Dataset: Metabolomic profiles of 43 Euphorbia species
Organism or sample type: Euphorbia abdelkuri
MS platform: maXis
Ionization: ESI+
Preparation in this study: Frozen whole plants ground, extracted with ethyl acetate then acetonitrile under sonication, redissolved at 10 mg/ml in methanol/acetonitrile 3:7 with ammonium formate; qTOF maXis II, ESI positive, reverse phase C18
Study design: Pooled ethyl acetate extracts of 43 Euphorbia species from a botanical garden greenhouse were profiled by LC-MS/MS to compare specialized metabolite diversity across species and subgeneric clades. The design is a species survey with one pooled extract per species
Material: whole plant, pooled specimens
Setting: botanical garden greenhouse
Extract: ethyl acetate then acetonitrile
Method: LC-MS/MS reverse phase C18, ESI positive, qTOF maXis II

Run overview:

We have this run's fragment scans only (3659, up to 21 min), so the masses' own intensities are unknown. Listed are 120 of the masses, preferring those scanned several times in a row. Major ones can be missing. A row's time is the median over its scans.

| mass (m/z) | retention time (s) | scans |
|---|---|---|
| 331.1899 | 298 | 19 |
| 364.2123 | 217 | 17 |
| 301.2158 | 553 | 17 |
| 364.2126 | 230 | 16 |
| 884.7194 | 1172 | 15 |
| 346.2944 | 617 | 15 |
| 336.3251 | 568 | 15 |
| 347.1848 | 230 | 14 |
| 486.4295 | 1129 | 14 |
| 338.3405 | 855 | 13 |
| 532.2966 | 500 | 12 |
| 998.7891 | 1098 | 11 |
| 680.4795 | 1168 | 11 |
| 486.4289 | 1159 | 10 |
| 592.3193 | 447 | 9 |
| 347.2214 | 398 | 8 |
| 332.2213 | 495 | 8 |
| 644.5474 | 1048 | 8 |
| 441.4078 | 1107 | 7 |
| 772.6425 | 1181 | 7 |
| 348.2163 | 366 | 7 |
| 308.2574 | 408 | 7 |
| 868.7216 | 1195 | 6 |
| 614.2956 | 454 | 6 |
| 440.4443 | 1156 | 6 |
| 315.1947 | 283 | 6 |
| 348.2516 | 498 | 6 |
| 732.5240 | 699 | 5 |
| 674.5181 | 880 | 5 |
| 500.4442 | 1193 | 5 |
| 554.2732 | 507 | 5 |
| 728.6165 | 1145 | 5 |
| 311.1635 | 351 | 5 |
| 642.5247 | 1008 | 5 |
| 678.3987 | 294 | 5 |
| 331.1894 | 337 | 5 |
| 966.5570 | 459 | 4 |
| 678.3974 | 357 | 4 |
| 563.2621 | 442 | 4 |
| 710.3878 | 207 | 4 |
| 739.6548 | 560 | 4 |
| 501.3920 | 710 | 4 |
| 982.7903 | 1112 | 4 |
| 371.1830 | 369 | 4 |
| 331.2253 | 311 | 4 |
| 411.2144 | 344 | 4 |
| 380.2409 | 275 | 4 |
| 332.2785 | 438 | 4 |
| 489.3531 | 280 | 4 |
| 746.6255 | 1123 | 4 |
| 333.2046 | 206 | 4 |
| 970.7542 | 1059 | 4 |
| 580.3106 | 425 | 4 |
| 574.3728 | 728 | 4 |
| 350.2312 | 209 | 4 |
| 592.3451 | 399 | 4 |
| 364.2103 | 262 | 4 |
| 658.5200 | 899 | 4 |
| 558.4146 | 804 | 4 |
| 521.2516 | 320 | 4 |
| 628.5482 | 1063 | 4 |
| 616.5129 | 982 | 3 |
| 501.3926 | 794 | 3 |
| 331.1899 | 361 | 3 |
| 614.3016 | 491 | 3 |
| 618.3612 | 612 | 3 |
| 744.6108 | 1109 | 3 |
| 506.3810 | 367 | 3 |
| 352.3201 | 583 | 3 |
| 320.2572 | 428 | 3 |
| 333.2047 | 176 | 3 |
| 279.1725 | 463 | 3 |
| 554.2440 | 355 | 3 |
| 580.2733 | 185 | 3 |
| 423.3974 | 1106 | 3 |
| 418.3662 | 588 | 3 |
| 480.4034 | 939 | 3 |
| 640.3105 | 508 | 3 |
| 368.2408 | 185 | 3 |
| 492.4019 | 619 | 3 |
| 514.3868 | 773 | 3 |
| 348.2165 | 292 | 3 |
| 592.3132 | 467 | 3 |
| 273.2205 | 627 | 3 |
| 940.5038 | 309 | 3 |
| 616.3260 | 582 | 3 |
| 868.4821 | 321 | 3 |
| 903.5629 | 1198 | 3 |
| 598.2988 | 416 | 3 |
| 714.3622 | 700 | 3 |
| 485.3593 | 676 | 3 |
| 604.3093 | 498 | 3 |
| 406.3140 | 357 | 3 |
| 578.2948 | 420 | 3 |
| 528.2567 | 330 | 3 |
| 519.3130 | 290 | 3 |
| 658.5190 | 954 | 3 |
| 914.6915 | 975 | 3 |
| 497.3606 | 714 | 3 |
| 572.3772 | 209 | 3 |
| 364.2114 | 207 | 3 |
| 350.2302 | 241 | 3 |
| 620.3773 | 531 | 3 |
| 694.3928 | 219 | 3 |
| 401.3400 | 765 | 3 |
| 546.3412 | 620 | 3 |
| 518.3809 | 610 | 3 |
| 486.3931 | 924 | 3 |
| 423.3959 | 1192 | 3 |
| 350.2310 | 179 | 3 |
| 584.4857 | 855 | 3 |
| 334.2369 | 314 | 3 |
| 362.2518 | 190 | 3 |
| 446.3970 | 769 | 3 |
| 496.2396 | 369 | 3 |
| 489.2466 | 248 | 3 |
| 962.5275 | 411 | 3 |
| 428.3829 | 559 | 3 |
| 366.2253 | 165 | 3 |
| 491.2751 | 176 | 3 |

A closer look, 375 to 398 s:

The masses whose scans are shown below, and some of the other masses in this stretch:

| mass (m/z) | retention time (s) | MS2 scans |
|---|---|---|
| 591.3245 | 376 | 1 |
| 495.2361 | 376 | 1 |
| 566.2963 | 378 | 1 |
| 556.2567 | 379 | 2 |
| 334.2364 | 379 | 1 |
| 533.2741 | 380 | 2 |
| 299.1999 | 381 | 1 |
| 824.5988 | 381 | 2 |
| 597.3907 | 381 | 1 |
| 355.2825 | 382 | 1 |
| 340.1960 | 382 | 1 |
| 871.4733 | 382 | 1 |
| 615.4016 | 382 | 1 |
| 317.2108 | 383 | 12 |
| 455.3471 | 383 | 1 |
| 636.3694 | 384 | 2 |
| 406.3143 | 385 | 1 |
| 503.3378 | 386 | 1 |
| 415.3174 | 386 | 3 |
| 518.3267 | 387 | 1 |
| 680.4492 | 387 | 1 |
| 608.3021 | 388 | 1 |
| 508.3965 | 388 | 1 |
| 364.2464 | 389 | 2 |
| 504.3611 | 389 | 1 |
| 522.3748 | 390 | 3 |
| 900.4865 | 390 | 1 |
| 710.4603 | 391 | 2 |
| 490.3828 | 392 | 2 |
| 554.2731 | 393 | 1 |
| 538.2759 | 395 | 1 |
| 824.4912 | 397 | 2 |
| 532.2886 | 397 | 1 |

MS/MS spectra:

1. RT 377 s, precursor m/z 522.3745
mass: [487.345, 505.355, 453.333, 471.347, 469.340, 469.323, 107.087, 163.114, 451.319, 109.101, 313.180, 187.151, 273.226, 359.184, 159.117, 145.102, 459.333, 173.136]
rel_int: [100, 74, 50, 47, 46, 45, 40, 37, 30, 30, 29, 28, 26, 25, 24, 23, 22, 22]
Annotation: Ion formula probably C30H52NO6+. This scan alone may not settle the call.

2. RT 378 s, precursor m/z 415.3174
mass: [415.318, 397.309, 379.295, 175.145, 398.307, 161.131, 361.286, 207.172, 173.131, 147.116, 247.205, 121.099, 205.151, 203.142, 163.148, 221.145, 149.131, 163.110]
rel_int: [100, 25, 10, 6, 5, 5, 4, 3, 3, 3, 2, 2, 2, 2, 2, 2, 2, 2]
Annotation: Ion C27H43O3+, likely [M+H]+ of C27H42O3; structure open.
Peak formulas, by exact mass:
  415.318 C27H43O3+ (precursor)
  397.309 C27H41O2+
  379.295 C27H39O+
  361.286 C27H37+
  247.205 C17H27O+
  203.142 C14H19O+
  173.131 C13H17+
  163.148 C12H19+
  163.110 C11H15O+
  161.131 C12H17+
  147.116 C11H15+

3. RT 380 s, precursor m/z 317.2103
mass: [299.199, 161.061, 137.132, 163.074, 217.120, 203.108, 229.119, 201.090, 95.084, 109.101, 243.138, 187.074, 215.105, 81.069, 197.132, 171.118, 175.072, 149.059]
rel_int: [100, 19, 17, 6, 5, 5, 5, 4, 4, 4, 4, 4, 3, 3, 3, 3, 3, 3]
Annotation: Ion C20H29O3+, likely [M+H]+ of C20H28O3; structure open.
Peak formulas, by exact mass:
  299.199 C20H27O2+
  217.120 C14H17O2+
  201.090 C13H13O2+
  163.074 C10H11O2+
  137.132 C10H17+

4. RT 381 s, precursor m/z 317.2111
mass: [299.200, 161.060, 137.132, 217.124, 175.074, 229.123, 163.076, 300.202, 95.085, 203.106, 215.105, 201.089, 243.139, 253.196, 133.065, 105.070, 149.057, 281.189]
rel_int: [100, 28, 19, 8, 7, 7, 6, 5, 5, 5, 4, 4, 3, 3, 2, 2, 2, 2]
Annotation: Ion formula C20H29O3+; adduct and structure open. This scan alone may not settle the call.

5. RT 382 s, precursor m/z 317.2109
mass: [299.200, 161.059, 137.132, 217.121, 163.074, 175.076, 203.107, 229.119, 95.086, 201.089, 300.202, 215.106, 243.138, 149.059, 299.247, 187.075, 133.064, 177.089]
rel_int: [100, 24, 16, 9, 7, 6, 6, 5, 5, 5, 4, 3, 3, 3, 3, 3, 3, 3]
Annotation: Ion formula C20H29O3+; adduct and structure open. This scan alone may not settle the call.

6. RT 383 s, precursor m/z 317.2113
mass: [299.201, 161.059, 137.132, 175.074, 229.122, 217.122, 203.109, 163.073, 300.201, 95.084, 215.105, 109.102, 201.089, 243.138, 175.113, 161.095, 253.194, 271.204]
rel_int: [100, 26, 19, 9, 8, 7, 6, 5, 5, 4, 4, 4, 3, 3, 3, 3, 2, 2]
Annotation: Likely calcium adduct ion: CaC17H34ONa+.

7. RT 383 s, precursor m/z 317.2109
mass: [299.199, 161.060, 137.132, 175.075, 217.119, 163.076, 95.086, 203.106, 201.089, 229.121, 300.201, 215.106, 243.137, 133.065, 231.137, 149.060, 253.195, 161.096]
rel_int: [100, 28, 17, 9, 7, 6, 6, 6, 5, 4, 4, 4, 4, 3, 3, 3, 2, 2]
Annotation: Ion formula probably C20H29O3+.
Peak formulas, by exact mass:
  299.199 C20H27O2+
  229.121 C15H17O2+
  203.106 C13H15O2+
  201.089 C13H13O2+
  175.075 C11H11O2+
  137.132 C10H17+
  95.086 C7H11+

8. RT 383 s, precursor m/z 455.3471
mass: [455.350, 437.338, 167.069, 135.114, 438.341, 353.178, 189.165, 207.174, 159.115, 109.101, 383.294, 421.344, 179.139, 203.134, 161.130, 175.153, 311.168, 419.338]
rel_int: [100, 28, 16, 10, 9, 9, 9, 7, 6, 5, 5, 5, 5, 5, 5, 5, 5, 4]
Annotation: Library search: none. No formula scored well.

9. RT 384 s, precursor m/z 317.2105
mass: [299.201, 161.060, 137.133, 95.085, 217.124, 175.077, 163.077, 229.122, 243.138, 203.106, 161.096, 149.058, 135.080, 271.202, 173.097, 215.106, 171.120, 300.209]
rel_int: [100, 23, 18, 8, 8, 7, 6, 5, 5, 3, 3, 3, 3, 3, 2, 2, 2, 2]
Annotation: Ion formula probably C20H29O3+.

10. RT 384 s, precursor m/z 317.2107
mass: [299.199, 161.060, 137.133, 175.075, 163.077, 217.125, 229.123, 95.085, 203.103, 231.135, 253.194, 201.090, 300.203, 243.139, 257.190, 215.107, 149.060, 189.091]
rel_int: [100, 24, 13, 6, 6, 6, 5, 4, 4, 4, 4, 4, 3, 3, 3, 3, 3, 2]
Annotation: Ion formula probably C20H29O3+.
Peak formulas, by exact mass:
  299.199 C20H27O2+
  175.075 C11H11O2+
  95.085 C7H11+

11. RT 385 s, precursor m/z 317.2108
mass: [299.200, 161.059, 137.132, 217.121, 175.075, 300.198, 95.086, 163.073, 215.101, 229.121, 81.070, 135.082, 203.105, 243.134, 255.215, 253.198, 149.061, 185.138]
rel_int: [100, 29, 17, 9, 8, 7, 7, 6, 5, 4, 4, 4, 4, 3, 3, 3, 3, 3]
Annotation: Ion formula C20H29O3+; adduct and structure open. This scan alone may not settle the call.

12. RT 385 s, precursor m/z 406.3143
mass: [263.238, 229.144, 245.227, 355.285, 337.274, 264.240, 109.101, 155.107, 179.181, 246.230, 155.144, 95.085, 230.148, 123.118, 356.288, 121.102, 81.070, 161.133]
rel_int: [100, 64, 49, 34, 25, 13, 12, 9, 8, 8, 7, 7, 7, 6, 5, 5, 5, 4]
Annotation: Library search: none. No formula scored well. Low-mass fragments fit 109.101 C8H13+, 95.085 C7H11+.

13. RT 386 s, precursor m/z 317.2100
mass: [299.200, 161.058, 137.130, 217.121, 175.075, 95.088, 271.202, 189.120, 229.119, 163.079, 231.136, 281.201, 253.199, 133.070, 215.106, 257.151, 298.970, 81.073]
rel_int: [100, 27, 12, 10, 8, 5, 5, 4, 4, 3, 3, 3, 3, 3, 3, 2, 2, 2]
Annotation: Ion C20H29O3+, likely [M+H]+ of C20H28O3; structure open.

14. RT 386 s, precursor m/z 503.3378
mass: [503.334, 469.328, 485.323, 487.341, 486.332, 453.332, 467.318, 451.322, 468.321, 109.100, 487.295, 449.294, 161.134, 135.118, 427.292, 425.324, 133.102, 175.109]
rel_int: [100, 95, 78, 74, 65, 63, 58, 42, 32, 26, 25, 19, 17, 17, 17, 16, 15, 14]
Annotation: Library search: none. No formula scored well. Low-mass fragments fit 109.100 C8H13+.

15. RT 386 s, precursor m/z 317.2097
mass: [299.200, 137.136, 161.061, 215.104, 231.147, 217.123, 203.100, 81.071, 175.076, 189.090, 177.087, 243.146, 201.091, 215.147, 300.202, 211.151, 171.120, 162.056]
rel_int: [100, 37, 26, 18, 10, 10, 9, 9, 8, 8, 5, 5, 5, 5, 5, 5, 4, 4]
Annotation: Ion C20H29O3+, likely [M+H]+ of C20H28O3; structure open. Class: Prenol lipids.
Peak formulas, by exact mass:
  299.200 C20H27O2+
  189.090 C12H13O2+

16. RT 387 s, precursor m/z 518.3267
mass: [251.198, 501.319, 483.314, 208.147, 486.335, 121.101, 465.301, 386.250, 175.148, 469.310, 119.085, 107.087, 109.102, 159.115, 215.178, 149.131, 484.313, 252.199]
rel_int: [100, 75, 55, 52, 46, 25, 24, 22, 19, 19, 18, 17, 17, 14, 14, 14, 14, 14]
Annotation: Ion formula probably C30H48NO4S+.
Peak formulas, by exact mass:
  483.314 C30H45NO2S+•
  465.301 C27H45O4S+
  386.250 C24H36NOS+
  251.198 C16H27O2+
  215.178 C16H23+
  175.148 C13H19+
  119.085 C9H11+

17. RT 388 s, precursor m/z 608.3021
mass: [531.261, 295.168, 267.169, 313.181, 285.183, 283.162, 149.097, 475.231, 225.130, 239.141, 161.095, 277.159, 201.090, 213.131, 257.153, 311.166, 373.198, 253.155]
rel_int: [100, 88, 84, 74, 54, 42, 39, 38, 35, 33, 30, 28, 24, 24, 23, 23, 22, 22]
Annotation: Ion formula probably C31H46NO11+.

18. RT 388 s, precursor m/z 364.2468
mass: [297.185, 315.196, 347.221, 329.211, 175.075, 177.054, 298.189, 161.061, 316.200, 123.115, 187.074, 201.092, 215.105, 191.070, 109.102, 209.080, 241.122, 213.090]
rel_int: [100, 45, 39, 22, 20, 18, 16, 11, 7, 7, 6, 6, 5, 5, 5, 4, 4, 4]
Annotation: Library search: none. No formula scored well. Precursor loses NH3 to 347.221. Low-mass fragments fit 123.115 C9H15+.

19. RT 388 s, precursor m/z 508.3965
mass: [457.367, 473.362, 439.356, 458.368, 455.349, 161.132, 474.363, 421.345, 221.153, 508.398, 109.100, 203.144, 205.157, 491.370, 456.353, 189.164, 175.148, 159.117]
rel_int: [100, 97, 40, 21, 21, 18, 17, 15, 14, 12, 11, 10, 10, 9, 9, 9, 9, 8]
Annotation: Ion C30H54NO5+, likely [M+NH4]+ of C30H50O5; structure open.

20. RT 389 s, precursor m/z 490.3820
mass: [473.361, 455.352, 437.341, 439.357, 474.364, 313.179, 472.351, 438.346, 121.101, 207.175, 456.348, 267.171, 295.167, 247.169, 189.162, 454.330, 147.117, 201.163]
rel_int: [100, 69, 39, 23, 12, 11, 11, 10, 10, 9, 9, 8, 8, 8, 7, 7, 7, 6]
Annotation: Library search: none. No formula scored well.

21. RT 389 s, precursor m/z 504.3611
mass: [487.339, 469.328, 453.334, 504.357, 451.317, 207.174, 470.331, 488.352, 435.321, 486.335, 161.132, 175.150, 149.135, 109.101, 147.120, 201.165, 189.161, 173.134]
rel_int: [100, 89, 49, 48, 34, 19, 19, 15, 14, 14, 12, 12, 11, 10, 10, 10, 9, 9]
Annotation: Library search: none. No formula scored well. Low-mass fragments fit 109.101 C8H13+.

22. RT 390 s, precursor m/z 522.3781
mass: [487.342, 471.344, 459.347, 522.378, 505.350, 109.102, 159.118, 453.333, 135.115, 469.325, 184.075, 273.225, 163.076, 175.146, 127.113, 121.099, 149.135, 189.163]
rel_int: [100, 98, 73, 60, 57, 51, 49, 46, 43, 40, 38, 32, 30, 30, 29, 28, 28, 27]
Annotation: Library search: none. No formula scored well. Precursor loses NH3 to 505.350, H2O + NH3 to 487.342. Low-mass fragments fit 135.115 C10H15+.

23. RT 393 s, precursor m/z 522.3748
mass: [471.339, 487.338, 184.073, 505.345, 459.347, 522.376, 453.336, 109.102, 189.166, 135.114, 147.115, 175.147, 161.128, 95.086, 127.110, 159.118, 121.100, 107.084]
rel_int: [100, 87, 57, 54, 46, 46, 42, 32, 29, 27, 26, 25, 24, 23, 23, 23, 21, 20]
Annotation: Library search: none. No formula scored well. Precursor loses H2O + NH3 to 487.338. Low-mass fragments fit 161.128 C7H17N2O2+, 107.084 C8H11+.

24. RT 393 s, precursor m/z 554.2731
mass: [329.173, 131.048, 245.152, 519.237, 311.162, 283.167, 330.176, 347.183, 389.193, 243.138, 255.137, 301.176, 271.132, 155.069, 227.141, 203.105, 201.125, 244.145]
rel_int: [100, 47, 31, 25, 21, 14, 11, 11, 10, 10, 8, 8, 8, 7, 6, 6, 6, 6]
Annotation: Ion formula probably C31H40NO8+.
Candidates for C31H36O8 [M+NH4]+, with the chance of each:
  0.13 CC(=O)OC12C(OC(=O)C=Cc3ccccc3)C(C)C3(O)C(C=C(CO)CC4(O)C(=O)C(C)=CC43)C1C2(C)C
  0.03 C=C1C(=O)C23C(OC(=O)C=Cc4ccccc4)C1CCC2C12COC3(O)C(O)C1C(C)(C)CCC2OC(C)=O
  0.84 other
Peak formulas, by exact mass:
  389.193 C22H29O6+
  347.183 C20H27O5+
  329.173 C20H25O4+
  311.162 C20H23O3+
  301.176 C19H25O3+
  283.167 C19H23O2+
  271.132 C17H19O3+
  255.137 C17H19O2+
  245.152 C16H21O2+
  227.141 C16H19O+
  203.105 C13H15O2+
  201.125 C14H17O+
  155.069 C8H11O3+
  131.048 C9H7O+

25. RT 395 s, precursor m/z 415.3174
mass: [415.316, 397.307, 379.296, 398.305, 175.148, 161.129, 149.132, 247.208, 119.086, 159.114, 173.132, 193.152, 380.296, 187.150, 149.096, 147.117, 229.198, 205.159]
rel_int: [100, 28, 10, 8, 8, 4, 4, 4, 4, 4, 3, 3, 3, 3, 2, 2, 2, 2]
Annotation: Ion formula C27H43O3+; adduct and structure open. This scan alone may not settle the call.
Peak formulas, by exact mass:
  415.316 C27H43O3+ (precursor)
  397.307 C27H41O2+
  379.296 C27H39O+
  175.148 C13H19+
  173.132 C13H17+
  147.117 C11H15+
  119.086 C9H11+

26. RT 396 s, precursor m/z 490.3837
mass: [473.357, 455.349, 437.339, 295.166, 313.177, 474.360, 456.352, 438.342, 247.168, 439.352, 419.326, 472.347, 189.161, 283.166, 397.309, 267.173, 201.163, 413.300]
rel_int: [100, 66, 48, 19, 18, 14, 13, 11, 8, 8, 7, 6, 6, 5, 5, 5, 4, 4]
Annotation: Ion C30H52NO4+, likely [M+NH4]+ of C30H48O4; structure open.
Peak formulas, by exact mass:
  473.357 C30H49O4+
  455.349 C30H47O3+
  437.339 C30H45O2+
  419.326 C30H43O+
  397.309 C27H41O2+
  267.173 C19H23O+
  247.168 C16H23O2+
  201.163 C15H21+

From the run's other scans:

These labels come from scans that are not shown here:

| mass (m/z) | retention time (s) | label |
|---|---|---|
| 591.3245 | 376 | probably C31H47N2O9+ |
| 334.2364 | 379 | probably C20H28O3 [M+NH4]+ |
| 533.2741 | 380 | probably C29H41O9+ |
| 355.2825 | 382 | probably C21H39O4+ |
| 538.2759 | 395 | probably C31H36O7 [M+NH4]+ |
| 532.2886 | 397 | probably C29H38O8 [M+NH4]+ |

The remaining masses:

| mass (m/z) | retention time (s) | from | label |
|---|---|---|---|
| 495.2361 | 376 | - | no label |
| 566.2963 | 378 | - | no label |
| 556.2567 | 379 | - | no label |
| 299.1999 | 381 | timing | probably [M+H-H2O]+ of the molecule that gives 334.2364 (C20H28O3) |
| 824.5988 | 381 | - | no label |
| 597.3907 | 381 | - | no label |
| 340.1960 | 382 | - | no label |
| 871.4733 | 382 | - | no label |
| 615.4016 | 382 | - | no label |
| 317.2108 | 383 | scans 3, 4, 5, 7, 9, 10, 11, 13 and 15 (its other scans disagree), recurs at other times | probably C20H28O3 [M+H]+ (perhaps background, or a peak's tail) |
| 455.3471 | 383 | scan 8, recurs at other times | no label (perhaps background, or a peak's tail) |
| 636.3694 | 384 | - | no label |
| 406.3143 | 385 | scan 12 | no label |
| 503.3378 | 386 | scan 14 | no label |
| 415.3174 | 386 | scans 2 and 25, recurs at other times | probably C27H42O3 [M+H]+ (perhaps background, or a peak's tail) |
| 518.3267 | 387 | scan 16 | tentatively C30H48NO4S+ |
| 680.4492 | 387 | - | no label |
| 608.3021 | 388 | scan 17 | tentatively C31H46NO11+ |
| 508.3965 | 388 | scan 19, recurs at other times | probably C30H50O5 [M+NH4]+ (perhaps background, or a peak's tail) |
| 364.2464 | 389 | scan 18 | no label |
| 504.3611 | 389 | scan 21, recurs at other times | no label (perhaps background, or a peak's tail) |
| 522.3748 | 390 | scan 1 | tentatively C30H52NO6+ |
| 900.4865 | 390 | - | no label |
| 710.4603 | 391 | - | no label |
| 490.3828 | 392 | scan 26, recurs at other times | probably C30H48O4 [M+NH4]+ (perhaps background, or a peak's tail) |
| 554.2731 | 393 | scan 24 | tentatively C31H40NO8+ |
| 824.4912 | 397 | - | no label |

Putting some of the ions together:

- At 379 s, 2 masses probably come from one molecule, C20H28O3: 334.2364 [M+NH4]+ and 299.1999 [M+H-H2O]+.